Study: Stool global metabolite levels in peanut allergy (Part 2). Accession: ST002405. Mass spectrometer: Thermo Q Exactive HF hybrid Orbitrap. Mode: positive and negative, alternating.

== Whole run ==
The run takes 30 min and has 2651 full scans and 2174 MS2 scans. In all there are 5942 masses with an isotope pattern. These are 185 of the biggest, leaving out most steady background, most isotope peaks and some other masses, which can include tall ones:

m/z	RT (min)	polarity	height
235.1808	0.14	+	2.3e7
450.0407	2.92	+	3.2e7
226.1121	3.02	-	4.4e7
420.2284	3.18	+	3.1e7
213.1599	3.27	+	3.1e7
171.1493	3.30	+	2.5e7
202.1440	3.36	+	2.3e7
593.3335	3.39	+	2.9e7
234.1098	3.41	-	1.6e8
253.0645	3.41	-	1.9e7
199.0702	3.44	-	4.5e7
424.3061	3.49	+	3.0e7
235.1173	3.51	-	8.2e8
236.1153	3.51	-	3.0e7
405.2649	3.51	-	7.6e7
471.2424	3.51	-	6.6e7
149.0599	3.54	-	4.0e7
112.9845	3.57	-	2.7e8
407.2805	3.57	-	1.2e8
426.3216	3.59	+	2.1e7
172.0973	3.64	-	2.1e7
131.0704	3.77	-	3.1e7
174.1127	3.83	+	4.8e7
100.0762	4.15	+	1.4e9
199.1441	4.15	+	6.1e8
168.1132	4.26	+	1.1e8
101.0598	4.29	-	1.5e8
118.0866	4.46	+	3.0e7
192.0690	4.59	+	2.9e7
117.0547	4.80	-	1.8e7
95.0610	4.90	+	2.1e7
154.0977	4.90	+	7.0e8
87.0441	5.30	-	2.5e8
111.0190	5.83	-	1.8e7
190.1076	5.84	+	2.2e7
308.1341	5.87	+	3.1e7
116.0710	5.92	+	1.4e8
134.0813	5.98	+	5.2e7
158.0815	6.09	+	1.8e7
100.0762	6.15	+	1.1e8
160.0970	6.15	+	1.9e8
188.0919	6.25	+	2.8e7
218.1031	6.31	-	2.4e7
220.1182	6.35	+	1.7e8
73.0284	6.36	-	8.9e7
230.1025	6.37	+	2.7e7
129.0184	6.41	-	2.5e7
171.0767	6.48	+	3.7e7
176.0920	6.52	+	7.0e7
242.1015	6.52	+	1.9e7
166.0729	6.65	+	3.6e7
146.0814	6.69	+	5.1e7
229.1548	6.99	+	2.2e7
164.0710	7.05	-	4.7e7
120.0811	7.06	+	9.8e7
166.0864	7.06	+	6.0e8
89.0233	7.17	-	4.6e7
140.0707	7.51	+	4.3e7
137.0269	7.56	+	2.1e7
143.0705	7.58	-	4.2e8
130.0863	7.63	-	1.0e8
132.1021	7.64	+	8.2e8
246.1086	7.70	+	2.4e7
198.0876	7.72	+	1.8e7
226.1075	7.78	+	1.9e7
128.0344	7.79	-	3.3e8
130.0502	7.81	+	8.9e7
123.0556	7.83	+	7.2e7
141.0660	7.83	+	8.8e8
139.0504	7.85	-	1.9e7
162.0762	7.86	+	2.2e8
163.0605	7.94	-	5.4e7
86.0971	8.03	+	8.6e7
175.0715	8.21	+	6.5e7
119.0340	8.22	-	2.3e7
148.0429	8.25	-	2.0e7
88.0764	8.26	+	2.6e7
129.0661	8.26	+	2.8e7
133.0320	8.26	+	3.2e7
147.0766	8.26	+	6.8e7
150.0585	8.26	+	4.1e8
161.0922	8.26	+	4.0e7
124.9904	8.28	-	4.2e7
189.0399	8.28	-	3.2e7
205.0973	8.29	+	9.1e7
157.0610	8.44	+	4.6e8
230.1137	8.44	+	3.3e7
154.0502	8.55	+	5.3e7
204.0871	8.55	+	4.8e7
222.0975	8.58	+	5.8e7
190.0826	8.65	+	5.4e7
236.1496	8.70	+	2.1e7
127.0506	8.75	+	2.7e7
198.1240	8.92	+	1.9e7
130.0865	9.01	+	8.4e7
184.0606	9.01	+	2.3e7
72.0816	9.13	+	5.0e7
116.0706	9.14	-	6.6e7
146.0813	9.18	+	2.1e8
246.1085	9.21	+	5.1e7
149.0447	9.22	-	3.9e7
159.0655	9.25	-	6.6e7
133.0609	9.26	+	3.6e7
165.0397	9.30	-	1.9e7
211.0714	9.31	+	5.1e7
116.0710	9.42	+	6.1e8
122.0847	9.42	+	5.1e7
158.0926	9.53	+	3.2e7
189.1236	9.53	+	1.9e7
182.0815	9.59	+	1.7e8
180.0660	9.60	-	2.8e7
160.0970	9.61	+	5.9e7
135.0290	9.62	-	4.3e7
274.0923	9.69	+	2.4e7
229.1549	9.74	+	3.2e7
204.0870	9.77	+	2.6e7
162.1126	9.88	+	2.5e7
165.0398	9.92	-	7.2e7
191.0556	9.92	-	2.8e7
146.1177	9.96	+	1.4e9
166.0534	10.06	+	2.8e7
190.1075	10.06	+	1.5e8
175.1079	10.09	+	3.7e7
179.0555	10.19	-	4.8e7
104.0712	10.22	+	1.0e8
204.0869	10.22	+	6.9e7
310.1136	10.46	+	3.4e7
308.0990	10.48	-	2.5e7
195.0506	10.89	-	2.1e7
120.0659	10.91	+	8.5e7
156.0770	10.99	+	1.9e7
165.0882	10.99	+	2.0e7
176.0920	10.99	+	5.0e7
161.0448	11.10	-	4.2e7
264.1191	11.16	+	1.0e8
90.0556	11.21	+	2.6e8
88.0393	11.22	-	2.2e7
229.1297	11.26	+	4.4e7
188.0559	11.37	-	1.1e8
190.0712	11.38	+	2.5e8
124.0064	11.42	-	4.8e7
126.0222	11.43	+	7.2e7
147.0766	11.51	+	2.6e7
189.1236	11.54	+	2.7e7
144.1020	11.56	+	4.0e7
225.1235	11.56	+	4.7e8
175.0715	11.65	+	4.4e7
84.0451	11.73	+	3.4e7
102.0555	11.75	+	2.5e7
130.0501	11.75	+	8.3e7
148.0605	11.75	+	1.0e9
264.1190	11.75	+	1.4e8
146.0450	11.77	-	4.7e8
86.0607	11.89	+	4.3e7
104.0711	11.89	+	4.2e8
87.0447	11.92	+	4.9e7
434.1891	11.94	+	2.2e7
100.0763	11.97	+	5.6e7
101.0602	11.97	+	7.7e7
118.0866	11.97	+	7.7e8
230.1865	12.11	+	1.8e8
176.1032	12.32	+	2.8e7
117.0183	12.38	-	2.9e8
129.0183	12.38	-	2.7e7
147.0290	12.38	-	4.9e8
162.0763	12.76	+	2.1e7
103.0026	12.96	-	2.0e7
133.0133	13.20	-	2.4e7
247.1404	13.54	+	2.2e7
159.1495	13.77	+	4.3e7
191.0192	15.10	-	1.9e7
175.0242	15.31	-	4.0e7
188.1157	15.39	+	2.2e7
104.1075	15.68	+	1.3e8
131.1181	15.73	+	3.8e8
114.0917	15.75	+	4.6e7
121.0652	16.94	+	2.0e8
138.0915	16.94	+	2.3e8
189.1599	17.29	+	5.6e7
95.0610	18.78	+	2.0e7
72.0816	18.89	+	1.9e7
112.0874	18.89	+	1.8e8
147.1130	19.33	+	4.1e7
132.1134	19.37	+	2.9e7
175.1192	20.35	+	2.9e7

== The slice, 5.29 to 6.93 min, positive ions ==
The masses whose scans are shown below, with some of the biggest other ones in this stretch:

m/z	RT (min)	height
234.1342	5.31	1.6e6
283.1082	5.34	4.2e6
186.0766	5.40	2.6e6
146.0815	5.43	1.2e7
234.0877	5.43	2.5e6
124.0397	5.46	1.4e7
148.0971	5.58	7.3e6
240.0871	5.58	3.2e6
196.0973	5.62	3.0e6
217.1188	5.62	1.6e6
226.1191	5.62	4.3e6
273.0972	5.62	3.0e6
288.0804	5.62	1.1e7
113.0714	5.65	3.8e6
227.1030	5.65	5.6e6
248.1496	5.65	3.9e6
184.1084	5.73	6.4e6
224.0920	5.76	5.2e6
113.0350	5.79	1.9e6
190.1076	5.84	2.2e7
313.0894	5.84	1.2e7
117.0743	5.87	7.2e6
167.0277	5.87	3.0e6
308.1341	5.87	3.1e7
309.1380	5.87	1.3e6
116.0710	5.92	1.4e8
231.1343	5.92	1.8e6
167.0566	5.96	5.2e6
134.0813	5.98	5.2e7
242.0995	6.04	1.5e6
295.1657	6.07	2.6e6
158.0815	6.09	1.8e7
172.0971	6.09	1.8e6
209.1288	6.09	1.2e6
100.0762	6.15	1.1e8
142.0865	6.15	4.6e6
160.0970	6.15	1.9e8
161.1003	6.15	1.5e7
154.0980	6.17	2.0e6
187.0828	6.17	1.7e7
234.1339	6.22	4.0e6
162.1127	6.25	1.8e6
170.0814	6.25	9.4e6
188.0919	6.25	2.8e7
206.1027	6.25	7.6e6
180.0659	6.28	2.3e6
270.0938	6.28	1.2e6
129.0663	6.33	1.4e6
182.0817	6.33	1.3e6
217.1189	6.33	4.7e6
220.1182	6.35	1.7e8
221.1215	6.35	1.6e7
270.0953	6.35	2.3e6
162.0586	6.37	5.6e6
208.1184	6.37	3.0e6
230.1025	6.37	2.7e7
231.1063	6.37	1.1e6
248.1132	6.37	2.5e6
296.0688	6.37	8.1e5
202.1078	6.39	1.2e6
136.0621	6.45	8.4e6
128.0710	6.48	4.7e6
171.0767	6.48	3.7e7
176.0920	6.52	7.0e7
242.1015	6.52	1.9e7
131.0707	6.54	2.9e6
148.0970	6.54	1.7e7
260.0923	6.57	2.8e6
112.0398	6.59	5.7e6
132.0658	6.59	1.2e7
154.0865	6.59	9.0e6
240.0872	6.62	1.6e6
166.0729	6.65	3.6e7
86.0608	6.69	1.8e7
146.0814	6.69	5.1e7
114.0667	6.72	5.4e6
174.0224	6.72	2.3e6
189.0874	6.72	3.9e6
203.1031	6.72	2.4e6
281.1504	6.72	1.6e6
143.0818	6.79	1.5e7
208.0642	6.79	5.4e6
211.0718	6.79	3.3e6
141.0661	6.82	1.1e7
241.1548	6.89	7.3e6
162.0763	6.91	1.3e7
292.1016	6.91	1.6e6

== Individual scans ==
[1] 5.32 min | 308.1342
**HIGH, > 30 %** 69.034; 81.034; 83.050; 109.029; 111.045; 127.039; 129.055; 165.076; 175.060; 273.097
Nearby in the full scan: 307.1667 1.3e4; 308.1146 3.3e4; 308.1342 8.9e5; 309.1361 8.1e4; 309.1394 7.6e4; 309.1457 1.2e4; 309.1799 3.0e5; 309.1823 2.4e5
Likely formula C12H18O8 ([M+NH4]+, ion C12H22NO8+).
Fragment ions: 69.034 C4H5O+; 81.034 C5H5O+; 83.050 C5H7O+; 109.029 C6H5O2+; 111.045 C6H7O2+; 127.039 C6H7O3+; 129.055 C6H9O3+; 165.076 C6H13O5+; 175.060 C7H11O5+; 273.097 C12H17O7+ (loss of H2O + NH3)

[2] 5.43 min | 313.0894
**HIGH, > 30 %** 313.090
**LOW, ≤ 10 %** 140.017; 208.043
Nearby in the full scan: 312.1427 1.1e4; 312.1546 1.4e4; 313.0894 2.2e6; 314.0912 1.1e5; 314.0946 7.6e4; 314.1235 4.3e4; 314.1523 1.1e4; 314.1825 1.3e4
Elutes with scan 1, and the two masses fit one molecule, C12H18O8, as [M+NH4]+ there and [M+Na]+ here. So this ion is probably C12H18NaO8+.

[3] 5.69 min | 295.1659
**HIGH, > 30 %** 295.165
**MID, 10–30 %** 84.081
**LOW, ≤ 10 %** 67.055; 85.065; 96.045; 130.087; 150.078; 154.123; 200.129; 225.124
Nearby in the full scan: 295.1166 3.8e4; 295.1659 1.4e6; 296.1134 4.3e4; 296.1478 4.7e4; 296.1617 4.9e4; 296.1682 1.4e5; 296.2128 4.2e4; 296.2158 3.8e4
Composition C15H23N2O4+; not identified further. Class: Carboxylic acids and derivatives.
Fragment ions: 67.055 C5H7+; 84.081 C5H10N+; 85.065 C5H9O+; 96.045 C5H6NO+; 130.087 C6H12NO2+; 154.123 C9H16NO+; 200.129 C10H18NO3+ (loss of C5H5NO); 225.124 C11H17N2O3+ (loss of C4H6O); 295.165 precursor

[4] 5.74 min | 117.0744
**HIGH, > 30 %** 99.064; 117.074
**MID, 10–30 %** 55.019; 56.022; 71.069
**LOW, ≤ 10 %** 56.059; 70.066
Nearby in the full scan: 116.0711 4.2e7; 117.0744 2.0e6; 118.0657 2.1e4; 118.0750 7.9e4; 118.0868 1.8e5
Ion formula probably C5H10NO2+. What was isolated is the M+1 isotope of that ion.

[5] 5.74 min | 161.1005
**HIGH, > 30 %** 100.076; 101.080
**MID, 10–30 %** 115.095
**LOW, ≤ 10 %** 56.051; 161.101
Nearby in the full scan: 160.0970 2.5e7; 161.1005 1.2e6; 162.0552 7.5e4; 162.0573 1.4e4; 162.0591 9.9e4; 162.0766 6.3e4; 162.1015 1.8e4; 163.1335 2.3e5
Composition C7H14NO3+; not identified further. What was isolated is the M+1 isotope of that ion.

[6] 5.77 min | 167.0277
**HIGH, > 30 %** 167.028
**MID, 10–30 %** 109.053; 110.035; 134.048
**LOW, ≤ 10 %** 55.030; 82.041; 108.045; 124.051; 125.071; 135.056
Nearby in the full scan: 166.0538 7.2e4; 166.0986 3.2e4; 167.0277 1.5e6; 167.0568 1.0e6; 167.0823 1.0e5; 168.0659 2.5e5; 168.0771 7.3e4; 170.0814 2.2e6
Ion formula probably C7H7N2OS+.
Fragment ions: 55.030 C2H3N2+; 109.053 C6H7NO+•; 134.048 C7H6N2O+•; 135.056 C7H7N2O+ (loss of S); 167.028 precursor

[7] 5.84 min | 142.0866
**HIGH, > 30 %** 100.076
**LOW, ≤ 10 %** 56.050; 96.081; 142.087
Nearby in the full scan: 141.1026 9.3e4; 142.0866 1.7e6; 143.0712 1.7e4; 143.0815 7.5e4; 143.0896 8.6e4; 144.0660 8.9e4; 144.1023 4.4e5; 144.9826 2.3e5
Likely formula C7H11NO2 ([M+H]+, ion C7H12NO2+).
Fragment ions: 56.050 C3H6N+ (loss of C4H6O2); 100.076 C5H10NO+ (loss of C2H2O); 142.087 precursor

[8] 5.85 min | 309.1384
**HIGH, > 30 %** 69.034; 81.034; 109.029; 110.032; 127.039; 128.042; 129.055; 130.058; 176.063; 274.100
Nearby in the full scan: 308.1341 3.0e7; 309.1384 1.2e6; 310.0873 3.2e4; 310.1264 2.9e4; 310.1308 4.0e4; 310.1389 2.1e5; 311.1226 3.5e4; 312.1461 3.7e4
Losses from the precursor: H2O + NH3 to 274.100. Fragments with one fitting formula: 81.034 C5H5O+, 69.034 C4H5O+.

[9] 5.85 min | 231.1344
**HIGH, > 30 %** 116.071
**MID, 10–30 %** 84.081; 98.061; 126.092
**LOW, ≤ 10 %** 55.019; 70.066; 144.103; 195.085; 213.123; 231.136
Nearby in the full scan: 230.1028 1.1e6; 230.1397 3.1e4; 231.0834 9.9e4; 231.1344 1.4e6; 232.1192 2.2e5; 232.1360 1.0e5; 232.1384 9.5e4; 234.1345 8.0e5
Composition C10H19N2O4+; not identified further.
Fragment ions: 55.019 C3H3O+; 70.066 C4H8N+; 84.081 C5H10N+; 98.061 C5H8NO+; 116.071 C5H10NO2+; 126.092 C7H12NO+; 144.103 C7H14NO2+ (loss of C3H5NO2); 213.123 C10H17N2O3+ (loss of H2O); 231.136 precursor

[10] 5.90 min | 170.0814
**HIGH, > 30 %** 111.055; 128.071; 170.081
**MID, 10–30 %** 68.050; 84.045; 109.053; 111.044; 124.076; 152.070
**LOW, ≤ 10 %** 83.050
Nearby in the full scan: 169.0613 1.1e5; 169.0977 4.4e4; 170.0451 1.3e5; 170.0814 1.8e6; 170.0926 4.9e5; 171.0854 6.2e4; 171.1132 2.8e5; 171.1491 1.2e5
Composition C8H12NO3+; not identified further. A better scan would help confirm this.
Fragment ions: 68.050 C4H6N+; 83.050 C5H7O+ (loss of C3H5NO2); 84.045 C4H6NO+ (loss of C4H6O2); 109.053 C6H7NO+•; 111.044 C6H7O2+ (loss of C2H5NO); 124.076 C7H10NO+ (loss of CH2O2); 128.071 C6H10NO2+ (loss of C2H2O); 152.070 C8H10NO2+ (loss of H2O); 170.081 precursor

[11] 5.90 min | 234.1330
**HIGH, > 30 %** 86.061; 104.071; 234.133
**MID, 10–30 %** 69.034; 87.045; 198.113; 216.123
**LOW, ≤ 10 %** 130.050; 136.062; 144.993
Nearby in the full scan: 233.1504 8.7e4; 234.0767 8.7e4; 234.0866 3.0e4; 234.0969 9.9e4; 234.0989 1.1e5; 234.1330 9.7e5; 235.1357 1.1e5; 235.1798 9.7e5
Hopantenic acid, C10H19NO5, [M+H]+, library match (level 2). SMILES CC(C)(CO)C(O)C(=O)NCCCC(=O)O. Belongs to Carboxylic acids and derivatives.
Fragment ions: 69.034 C4H5O+; 86.061 C4H8NO+; 87.045 C4H7O2+ (*CCCC(=O)O); 104.071 C4H10NO2+ (*NCCCC(=O)O); 130.050 C5H8NO3+ (*C(=O)NCCCC(=O)O); 198.113 C10H16NO3+ (loss of 2 H2O); 216.123 C10H18NO4+ (loss of H2O); 234.133 precursor

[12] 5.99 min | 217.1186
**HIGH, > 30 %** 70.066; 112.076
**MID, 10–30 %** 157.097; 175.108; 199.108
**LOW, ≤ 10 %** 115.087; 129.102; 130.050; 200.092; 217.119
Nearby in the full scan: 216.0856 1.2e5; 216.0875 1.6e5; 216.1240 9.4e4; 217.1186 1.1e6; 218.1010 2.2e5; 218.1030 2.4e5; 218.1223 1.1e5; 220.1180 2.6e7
Level 2: 2,5-Bis(acetylamino)pentanoic acid | C9H16N2O4 | [M+H]+ | O=C(C)NC(CCCNC(C)=O)C(=O)O Stereochemistry is not determined. Compound class: Carboxylic acids and derivatives.
Fragment ions: 70.066 C4H8N+; 112.076 C6H10NO+; 115.087 C5H11N2O+; 129.102 C6H13N2O+ (loss of C3H4O3); 157.097 C7H13N2O2+ (loss of C2H4O2); 175.108 C7H15N2O3+ (loss of C2H2O); 199.108 C9H15N2O3+ (loss of H2O); 217.119 precursor

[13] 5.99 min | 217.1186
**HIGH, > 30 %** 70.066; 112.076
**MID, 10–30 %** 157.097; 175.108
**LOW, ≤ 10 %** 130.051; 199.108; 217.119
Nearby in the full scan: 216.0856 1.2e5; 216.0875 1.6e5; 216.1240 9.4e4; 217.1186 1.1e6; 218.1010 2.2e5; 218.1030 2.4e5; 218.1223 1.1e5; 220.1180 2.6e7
2,5-Bis(acetylamino)pentanoic acid, C9H16N2O4, [M+H]+, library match (level 2). SMILES CC(=O)NCCCC(NC(C)=O)C(=O)O. (Carboxylic acids and derivatives).
Fragment ions: 70.066 C4H8N+; 112.076 C6H10NO+; 157.097 C7H13N2O2+ (loss of C2H4O2); 175.108 C7H15N2O3+ (loss of C2H2O); 199.108 C9H15N2O3+ (loss of H2O); 217.119 precursor

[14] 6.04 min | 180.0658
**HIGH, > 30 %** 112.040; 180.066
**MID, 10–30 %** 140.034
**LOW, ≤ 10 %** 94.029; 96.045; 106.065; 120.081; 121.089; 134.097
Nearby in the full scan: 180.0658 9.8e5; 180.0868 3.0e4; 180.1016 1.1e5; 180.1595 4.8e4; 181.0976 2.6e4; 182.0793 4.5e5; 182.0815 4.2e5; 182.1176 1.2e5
Likely formula C9H9NO3 ([M+H]+, ion C9H10NO3+). Class: Pyridines and derivatives.
Fragment ions: 96.045 C5H6NO+ (loss of C4H4O2); 112.040 C5H6NO2+ (loss of C4H4O); 140.034 C6H6NO3+ (loss of C3H4); 180.066 precursor

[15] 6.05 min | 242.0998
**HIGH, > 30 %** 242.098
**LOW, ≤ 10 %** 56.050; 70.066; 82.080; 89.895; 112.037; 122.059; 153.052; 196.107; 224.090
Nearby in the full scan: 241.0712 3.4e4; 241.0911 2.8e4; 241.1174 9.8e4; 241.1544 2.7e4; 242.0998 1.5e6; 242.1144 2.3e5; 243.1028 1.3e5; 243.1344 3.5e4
Losses from the precursor: H2O to 224.090. Tentative formulas, best first: C9H17NNaO5+ 0.89. The first would be C9H17NO5 as [M+Na]+. Under C9H17NNaO5+: peaks explained: 224.090 C9H15NNaO4+, 153.052 C6H10NaO3+, 122.059 C7H8NO+, 112.037 C3H7NNaO2+, 70.066 C4H8N+, 56.050 C3H6N+.

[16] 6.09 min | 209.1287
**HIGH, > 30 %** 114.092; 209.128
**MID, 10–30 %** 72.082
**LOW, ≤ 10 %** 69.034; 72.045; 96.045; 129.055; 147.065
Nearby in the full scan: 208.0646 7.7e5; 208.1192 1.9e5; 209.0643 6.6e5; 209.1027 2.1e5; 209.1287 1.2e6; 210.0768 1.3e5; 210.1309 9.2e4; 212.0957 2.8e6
Composition C11H17N2O2+; not identified further.
Fragment ions: 69.034 C4H5O+; 72.045 C3H6NO+; 72.082 C4H10N+; 96.045 C5H6NO+; 114.092 C6H12NO+ (loss of C5H5NO); 209.128 precursor
Possible structures for C11H17N2O2 [M]+ (probability): CC(=O)NCCCC[n+]1cccc(O)c1 (in silico) (0.11); none of these (0.89)

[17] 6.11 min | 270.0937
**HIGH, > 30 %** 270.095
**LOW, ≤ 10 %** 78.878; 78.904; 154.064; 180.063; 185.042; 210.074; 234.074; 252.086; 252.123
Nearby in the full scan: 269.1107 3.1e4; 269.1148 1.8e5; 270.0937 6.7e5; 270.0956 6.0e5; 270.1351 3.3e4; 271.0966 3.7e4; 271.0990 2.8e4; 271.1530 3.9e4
Likely formula C10H17NO6 ([M+Na]+, ion C10H17NNaO6+).
Fragment ions: 180.063 C7H11NNaO3+ (loss of C3H6O3); 185.042 C6H10NaO5+ (loss of C4H7NO); 210.074 C8H13NNaO4+ (loss of C2H4O2); 252.086 C10H15NNaO5+ (loss of H2O); 270.095 precursor

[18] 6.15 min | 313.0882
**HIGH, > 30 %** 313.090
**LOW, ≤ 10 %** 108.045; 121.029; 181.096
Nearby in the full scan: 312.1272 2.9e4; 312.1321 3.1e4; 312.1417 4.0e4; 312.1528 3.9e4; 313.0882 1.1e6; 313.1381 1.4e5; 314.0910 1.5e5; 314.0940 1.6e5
This mass peaks at the same time as that of scan 1, and together they fit one molecule, C12H18O8, as [M+NH4]+ there and [M+Na]+ here. So this ion is probably C12H18NaO8+.
Fragment ions: 121.029 C7H5O2+; 313.090 precursor

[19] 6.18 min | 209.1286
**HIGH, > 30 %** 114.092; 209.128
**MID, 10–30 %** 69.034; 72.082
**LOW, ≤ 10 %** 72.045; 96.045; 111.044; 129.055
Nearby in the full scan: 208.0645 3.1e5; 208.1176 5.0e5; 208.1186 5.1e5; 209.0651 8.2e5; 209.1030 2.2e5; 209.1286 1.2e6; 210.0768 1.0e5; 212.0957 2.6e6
Composition C11H17N2O2+; not identified further.
Fragment ions: 69.034 C4H5O+; 72.082 C4H10N+; 96.045 C5H6NO+; 111.044 C6H7O2+ (loss of C5H10N2); 114.092 C6H12NO+ (loss of C5H5NO); 209.128 precursor
Possible structures for C11H17N2O2 [M]+ (probability): CC(=O)NCCCC[n+]1cccc(O)c1 (in silico) (0.11); none of these (0.89)

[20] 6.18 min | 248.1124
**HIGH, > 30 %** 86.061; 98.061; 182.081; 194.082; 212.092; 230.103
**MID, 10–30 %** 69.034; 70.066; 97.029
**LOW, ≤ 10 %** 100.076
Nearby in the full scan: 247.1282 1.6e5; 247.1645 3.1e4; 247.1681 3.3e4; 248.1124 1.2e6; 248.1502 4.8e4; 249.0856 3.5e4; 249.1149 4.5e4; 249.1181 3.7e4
Likely formula C10H17NO6 ([M+H]+, ion C10H18NO6+).
Fragment ions: 69.034 C4H5O+; 70.066 C4H8N+; 86.061 C4H8NO+; 97.029 C5H5O2+; 98.061 C5H8NO+; 100.076 C5H10NO+; 182.081 C9H12NO3+; 194.082 C10H12NO3+ (loss of 3 H2O); 212.092 C10H14NO4+ (loss of 2 H2O); 230.103 C10H16NO5+ (loss of H2O)
Possible structures for C10H17NO6 [M+H]+ (probability): 1-[(2,3,4,5-tetrahydroxyoxan-2-yl)methyl]pyrrolidin-2-one, O=C1CCCN1CC1(O)OCC(O)C(O)C1O (0.24); O=C1CCCN1CC1(O)OC(CO)C(O)C1O (in silico) (0.09); none of these (0.67)

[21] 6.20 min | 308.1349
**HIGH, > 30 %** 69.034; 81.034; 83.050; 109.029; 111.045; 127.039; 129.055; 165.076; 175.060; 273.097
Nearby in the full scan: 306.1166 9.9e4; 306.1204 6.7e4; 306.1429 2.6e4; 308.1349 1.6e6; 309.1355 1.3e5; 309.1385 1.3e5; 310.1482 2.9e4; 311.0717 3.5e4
Likely formula C12H18O8 ([M+NH4]+, ion C12H22NO8+).
Fragment ions: 69.034 C4H5O+; 81.034 C5H5O+; 83.050 C5H7O+; 109.029 C6H5O2+; 111.045 C6H7O2+; 127.039 C6H7O3+; 129.055 C6H9O3+; 165.076 C6H13O5+; 175.060 C7H11O5+; 273.097 C12H17O7+ (loss of H2O + NH3)

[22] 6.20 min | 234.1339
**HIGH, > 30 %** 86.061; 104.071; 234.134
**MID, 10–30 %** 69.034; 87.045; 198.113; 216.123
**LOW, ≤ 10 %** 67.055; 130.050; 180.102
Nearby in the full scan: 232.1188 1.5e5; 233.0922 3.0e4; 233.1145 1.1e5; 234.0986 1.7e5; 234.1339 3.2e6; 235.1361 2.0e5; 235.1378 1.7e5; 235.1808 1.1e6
Hopantenic acid, C10H19NO5, [M+H]+, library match (level 2). SMILES CC(C)(CO)C(O)C(=O)NCCCC(=O)O Regioisomers cannot be ruled out by MS2. Belongs to Carboxylic acids and derivatives.
Fragment ions: 67.055 C5H7+; 69.034 C4H5O+; 86.061 C4H8NO+; 87.045 C4H7O2+ (*CCCC(=O)O); 104.071 C4H10NO2+ (*NCCCC(=O)O); 130.050 C5H8NO3+ (*C(=O)NCCCC(=O)O); 180.102 C10H14NO2+ (loss of 3 H2O); 198.113 C10H16NO3+ (loss of 2 H2O); 216.123 C10H18NO4+ (loss of H2O); 234.134 precursor

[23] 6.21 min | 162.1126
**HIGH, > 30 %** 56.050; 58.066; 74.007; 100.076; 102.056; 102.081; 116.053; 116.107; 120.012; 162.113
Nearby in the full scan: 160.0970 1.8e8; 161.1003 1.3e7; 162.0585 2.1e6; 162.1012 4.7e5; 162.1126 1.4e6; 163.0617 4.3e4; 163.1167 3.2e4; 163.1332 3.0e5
Composition C7H16NO3+; not identified further. Class: Carboxylic acids and derivatives. The spectrum may be mixed.
Fragment ions: 56.050 C3H6N+; 58.066 C3H8N+; 100.076 C5H10NO+ (loss of C2H6O2); 102.056 C4H8NO2+ (loss of C3H8O); 116.107 C6H14NO+ (loss of CH2O2); 162.113 precursor

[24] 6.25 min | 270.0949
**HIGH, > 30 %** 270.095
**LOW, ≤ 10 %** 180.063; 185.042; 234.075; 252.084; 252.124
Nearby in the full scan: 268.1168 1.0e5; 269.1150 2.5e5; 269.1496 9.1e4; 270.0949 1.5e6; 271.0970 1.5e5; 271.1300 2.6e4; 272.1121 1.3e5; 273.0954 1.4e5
Appears at about the same time as scan 20, and the two masses fit one molecule, C10H17NO6, as [M+H]+ there and [M+Na]+ here. The ion is then C10H17NNaO6+.
Fragment ions: 180.063 C7H11NNaO3+ (loss of C3H6O3); 185.042 C6H10NaO5+ (loss of C4H7NO); 252.084 C10H15NNaO5+ (loss of H2O); 270.095 precursor

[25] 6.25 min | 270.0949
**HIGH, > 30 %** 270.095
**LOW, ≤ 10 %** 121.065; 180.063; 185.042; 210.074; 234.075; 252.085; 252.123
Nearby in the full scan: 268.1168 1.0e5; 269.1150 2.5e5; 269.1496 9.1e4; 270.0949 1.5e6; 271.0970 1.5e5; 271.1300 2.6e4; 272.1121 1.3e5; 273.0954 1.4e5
Appears at about the same time as scan 20, and together they fit one molecule, C10H17NO6, as [M+H]+ there and [M+Na]+ here. So this ion is probably C10H17NNaO6+.
Fragment ions: 121.065 C8H9O+; 180.063 C7H11NNaO3+ (loss of C3H6O3); 185.042 C6H10NaO5+ (loss of C4H7NO); 210.074 C8H13NNaO4+ (loss of C2H4O2); 252.085 C10H15NNaO5+ (loss of H2O); 270.095 precursor

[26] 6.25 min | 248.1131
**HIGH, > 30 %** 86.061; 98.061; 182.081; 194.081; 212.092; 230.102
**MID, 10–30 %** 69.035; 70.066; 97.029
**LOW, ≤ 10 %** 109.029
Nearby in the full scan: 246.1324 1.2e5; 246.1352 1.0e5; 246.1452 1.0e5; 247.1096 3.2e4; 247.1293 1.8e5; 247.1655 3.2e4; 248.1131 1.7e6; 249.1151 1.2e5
Likely formula C10H17NO6 ([M+H]+, ion C10H18NO6+).
Fragment ions: 69.035 C4H5O+; 70.066 C4H8N+; 86.061 C4H8NO+; 97.029 C5H5O2+; 98.061 C5H8NO+; 109.029 C6H5O2+; 182.081 C9H12NO3+; 194.081 C10H12NO3+ (loss of 3 H2O); 212.092 C10H14NO4+ (loss of 2 H2O); 230.102 C10H16NO5+ (loss of H2O)
Possible structures for C10H17NO6 [M+H]+ (probability): 1-[(2,3,4,5-tetrahydroxyoxan-2-yl)methyl]pyrrolidin-2-one, O=C1CCCN1CC1(O)OCC(O)C(O)C1O (0.24); O=C1CCCN1CC1(O)OC(CO)C(O)C1O (in silico) (0.09); none of these (0.67)

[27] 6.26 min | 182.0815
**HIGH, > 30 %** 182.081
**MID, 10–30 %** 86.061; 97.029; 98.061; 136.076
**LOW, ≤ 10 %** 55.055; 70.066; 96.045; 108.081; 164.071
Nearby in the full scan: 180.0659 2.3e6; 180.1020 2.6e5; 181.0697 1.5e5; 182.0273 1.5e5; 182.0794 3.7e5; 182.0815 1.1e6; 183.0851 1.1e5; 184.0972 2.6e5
Comes out with scan 20, whose fragments include this mass, so it may be a piece formed before the scan. From this scan alone: Likely formula C9H11NO3 ([M+H]+, ion C9H12NO3+).
Fragment ions: 70.066 C4H8N+; 86.061 C4H8NO+ (loss of C5H4O2); 96.045 C5H6NO+ (loss of C4H6O2); 97.029 C5H5O2+ (loss of C4H7NO); 98.061 C5H8NO+ (loss of C4H4O2); 108.081 C7H10N+ (loss of C2H2O3); 136.076 C8H10NO+ (loss of CH2O2); 164.071 C9H10NO2+ (loss of H2O); 182.081 precursor

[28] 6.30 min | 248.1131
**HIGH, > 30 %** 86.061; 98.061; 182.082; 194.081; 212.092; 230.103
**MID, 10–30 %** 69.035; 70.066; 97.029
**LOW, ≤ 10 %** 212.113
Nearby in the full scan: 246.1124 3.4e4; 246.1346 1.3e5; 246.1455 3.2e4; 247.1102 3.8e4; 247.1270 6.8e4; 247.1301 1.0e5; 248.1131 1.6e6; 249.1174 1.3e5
Likely formula C10H17NO6 ([M+H]+, ion C10H18NO6+).
Fragment ions: 69.035 C4H5O+; 70.066 C4H8N+; 86.061 C4H8NO+; 97.029 C5H5O2+; 98.061 C5H8NO+; 182.082 C9H12NO3+; 194.081 C10H12NO3+ (loss of 3 H2O); 212.092 C10H14NO4+ (loss of 2 H2O); 230.103 C10H16NO5+ (loss of H2O)
Possible structures for C10H17NO6 [M+H]+ (probability): 1-[(2,3,4,5-tetrahydroxyoxan-2-yl)methyl]pyrrolidin-2-one, O=C1CCCN1CC1(O)OCC(O)C(O)C1O (0.24); O=C1CCCN1CC1(O)OC(CO)C(O)C1O (in silico) (0.09); none of these (0.67)

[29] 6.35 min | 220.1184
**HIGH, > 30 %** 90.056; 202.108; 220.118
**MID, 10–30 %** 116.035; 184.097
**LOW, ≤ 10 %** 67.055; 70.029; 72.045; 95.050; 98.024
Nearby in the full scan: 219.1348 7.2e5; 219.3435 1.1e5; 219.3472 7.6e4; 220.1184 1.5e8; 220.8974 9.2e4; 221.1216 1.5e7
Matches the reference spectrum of pantothenic acid. Formula C9H17NO5, ion [M+H]+, structure CC(C)(CO)C(O)C(=O)NCCC(=O)O. Stereochemistry is not determined. Class: Organooxygen compounds.
Fragment ions: 67.055 C5H7+; 70.029 C3H4NO+; 72.045 C3H6NO+; 90.056 C3H8NO2+; 95.050 C6H7O+; 98.024 C4H4NO2+; 116.035 C4H6NO3+ (*C(=O)NCCC(=O)O); 184.097 C9H14NO3+ (loss of 2 H2O); 202.108 C9H16NO4+ (loss of H2O); 220.118 precursor

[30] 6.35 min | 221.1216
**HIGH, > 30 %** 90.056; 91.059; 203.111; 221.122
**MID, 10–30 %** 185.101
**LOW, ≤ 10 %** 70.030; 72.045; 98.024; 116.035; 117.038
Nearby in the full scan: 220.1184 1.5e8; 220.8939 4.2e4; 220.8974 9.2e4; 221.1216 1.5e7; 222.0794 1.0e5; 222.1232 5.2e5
Composition C9H18NO5+; not identified further. What was isolated is the M+1 isotope of that ion.

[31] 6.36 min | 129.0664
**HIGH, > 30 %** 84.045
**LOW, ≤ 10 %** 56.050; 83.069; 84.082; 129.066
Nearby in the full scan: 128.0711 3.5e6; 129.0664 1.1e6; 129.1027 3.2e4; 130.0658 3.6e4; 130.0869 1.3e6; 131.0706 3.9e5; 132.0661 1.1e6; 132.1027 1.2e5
Composition C5H9N2O2+; not identified further. Class: Carboxylic acids and derivatives.
Fragment ions: 56.050 C3H6N+ (loss of C2H3NO2); 84.045 C4H6NO+ (loss of CH3NO); 129.066 precursor

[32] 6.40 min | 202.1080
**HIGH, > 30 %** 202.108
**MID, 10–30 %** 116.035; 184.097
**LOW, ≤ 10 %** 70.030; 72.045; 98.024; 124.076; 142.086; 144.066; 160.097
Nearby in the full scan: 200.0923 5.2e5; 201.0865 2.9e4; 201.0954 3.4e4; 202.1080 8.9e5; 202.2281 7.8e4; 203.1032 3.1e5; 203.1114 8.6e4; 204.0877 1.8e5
Elutes with scan 29, and together they fit one molecule, C9H17NO5, as [M+H]+ there and [M+H-H2O]+ here. That would make the ion C9H16NO4+.
Fragment ions: 70.030 C3H4NO+; 72.045 C3H6NO+; 98.024 C4H4NO2+; 116.035 C4H6NO3+ (loss of C5H10O); 124.076 C7H10NO+ (loss of C2H6O3); 142.086 C7H12NO2+ (loss of C2H4O2); 144.066 C6H10NO3+ (loss of C3H6O); 160.097 C7H14NO3+ (loss of C2H2O); 184.097 C9H14NO3+ (loss of H2O); 202.108 precursor

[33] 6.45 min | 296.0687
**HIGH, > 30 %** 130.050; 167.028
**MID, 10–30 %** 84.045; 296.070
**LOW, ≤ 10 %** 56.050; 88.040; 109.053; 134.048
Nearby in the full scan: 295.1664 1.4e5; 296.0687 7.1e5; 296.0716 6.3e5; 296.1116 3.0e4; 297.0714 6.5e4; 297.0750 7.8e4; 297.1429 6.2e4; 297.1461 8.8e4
Likely formula C12H13N3O4S ([M+H]+, ion C12H14N3O4S+).
Fragment ions: 56.050 C3H6N+; 84.045 C4H6NO+; 88.040 C3H6NO2+; 130.050 C5H8NO3+; 167.028 C7H7N2OS+; 296.070 precursor
Possible structures for C12H13N3O4S [M+H]+ (probability): CC(=O)NC(CSc1nc2ccc(O)cc2[nH]1)C(=O)O (0.16); none of these (0.84)

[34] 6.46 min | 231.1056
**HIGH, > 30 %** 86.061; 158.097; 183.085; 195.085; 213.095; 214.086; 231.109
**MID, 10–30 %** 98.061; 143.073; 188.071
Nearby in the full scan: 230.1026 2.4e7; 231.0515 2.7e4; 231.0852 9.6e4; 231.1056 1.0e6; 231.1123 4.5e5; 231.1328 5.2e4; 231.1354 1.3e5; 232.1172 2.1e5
Composition C10H16NO5+; not identified further. What was isolated is the M+1 isotope of that ion.

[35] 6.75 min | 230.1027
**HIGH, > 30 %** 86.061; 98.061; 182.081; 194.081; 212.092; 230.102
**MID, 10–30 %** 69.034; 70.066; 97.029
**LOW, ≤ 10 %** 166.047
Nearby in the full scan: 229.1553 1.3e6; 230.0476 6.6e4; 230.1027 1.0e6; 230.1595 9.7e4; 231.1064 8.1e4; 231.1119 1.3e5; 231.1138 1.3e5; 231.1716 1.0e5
This mass peaks at the same time as that of scan 20, and together they fit one molecule, C10H17NO6, as [M+H]+ there and [M+H-H2O]+ here. The ion is then C10H16NO5+.
Fragment ions: 69.034 C4H5O+; 70.066 C4H8N+; 86.061 C4H8NO+; 97.029 C5H5O2+; 98.061 C5H8NO+; 182.081 C9H12NO3+ (loss of CH4O2); 194.081 C10H12NO3+ (loss of 2 H2O); 212.092 C10H14NO4+ (loss of H2O); 230.102 precursor
Possible structures for C10H17NO6 [M+H-H2O]+ (probability): 1-[(2,3,4,5-tetrahydroxyoxan-2-yl)methyl]pyrrolidin-2-one, O=C1CCCN1CC1(O)OCC(O)C(O)C1O (0.15); O=C1CCCN1CC1(O)OC(CO)C(O)C1O (in silico) (0.08); none of these (0.77)

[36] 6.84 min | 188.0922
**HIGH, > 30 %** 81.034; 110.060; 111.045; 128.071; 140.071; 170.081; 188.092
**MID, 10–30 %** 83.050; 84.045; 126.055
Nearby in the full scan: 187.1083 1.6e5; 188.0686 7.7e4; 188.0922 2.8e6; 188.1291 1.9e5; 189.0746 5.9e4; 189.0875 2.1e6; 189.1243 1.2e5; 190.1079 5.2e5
Composition C8H14NO4+; not identified further. Class: Organooxygen compounds.
Fragment ions: 81.034 C5H5O+; 83.050 C5H7O+; 84.045 C4H6NO+; 110.060 C6H8NO+ (loss of C2H6O3); 111.045 C6H7O2+ (loss of C2H7NO2); 126.055 C6H8NO2+ (loss of C2H6O2); 128.071 C6H10NO2+ (loss of C2H4O2); 140.071 C7H10NO2+ (loss of CH4O2); 170.081 C8H12NO3+ (loss of H2O); 188.092 precursor

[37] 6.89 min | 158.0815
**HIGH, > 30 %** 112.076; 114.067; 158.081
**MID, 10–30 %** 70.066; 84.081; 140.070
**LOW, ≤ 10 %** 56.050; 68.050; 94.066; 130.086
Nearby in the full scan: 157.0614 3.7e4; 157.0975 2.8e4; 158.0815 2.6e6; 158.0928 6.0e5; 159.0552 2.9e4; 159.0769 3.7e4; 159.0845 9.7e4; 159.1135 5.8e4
Composition C7H12NO3+; not identified further.
Fragment ions: 68.050 C4H6N+ (loss of C3H6O3); 70.066 C4H8N+ (loss of C3H4O3); 84.081 C5H10N+ (loss of C2H2O3); 112.076 C6H10NO+ (loss of CH2O2); 130.086 C6H12NO2+ (loss of CO); 140.070 C7H10NO2+ (loss of H2O); 158.081 precursor

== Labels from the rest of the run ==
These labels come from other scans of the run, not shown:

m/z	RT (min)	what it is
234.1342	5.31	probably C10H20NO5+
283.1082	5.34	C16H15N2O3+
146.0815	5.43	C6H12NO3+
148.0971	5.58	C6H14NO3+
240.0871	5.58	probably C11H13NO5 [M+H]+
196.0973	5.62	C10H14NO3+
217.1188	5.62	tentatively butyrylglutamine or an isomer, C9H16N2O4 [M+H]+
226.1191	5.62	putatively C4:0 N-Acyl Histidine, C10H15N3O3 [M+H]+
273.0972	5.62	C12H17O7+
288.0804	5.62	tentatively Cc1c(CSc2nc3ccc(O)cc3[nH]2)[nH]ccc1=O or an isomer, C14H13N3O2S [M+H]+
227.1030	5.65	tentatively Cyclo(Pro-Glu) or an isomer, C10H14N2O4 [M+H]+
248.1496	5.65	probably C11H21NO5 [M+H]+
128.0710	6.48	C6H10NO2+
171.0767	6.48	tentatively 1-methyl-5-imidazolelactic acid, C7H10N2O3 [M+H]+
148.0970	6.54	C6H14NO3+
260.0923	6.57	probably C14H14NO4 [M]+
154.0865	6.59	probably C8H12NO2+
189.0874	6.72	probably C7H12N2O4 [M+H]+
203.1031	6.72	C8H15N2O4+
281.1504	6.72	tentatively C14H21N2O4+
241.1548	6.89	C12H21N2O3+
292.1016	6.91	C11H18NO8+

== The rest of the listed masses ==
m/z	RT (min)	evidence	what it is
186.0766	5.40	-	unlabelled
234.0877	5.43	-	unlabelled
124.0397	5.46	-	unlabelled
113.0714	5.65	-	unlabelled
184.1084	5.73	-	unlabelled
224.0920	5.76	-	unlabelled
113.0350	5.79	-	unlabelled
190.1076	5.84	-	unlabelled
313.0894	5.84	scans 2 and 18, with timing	probably [M+Na]+ of the molecule that gives 308.1341 (C12H18O8)
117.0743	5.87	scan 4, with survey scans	probably an isotope peak of 116.0710
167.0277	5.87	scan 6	tentatively C7H7N2OS+
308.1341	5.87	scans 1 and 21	probably C12H18O8 [M+NH4]+
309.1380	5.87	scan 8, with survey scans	probably an isotope peak of 308.1341
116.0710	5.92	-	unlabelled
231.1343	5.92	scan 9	C10H19N2O4+
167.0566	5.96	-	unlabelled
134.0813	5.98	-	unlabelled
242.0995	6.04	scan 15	unlabelled
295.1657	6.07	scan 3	C15H23N2O4+
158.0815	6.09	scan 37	C7H12NO3+
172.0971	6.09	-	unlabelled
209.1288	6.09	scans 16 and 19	C11H17N2O2+
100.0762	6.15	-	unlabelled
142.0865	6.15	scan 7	probably C7H11NO2 [M+H]+
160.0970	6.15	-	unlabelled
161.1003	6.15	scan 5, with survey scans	probably an isotope peak of 160.0970
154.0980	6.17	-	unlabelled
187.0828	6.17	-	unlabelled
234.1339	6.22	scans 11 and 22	putatively Hopantenic acid, C10H19NO5 [M+H]+
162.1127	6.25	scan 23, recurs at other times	C7H16NO3+ (the spectrum may be mixed) (perhaps background, or a peak's tail)
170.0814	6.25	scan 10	probably C8H12NO3+
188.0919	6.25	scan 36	C8H14NO4+
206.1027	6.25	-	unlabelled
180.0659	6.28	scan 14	probably C9H9NO3 [M+H]+
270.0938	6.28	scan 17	probably C10H17NO6 [M+Na]+
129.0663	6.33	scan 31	C5H9N2O2+
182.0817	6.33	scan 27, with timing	C9H12NO3+, probably an in-source fragment of the molecule that gives 248.1132 (C10H17NO6)
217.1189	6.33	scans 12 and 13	putatively 2,5-Bis(acetylamino)pentanoic acid, C9H16N2O4 [M+H]+
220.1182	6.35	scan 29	putatively pantothenic acid, C9H17NO5 [M+H]+
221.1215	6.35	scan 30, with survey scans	probably an isotope peak of 220.1182
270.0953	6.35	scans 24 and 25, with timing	probably [M+Na]+ of the molecule that gives 248.1132 (C10H17NO6)
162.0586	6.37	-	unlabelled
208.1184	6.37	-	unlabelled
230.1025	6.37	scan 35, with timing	probably [M+H-H2O]+ of the molecule that gives 248.1132 (C10H17NO6)
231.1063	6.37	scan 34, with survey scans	probably an isotope peak of 230.1025
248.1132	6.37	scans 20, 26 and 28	probably C10H17NO6 [M+H]+
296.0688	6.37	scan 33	probably C12H13N3O4S [M+H]+
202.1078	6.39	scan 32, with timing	probably [M+H-H2O]+ of the molecule that gives 220.1182 (putatively pantothenic acid)
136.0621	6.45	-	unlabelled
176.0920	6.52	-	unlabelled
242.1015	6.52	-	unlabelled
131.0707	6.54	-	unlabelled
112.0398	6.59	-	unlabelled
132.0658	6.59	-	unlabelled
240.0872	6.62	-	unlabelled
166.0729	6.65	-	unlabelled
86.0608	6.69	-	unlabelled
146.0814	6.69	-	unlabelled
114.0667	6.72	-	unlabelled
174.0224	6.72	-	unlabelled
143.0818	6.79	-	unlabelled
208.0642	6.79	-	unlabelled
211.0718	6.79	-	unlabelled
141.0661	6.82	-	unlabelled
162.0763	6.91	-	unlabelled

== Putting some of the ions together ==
- At 5.87 min, 2 masses probably come from one molecule, C12H18O8: 308.1341 [M+NH4]+ and 313.0894 [M+Na]+.
- At 6.35 min, 2 masses probably come from one molecule, putatively pantothenic acid (C9H17NO5): 220.1182 [M+H]+ and 202.1078 [M+H-H2O]+.
- At 6.37 min, 4 masses probably come from one molecule, C10H17NO6: 248.1132 [M+H]+, 270.0953 [M+Na]+, 230.1025 [M+H-H2O]+ and 182.0817 fragment.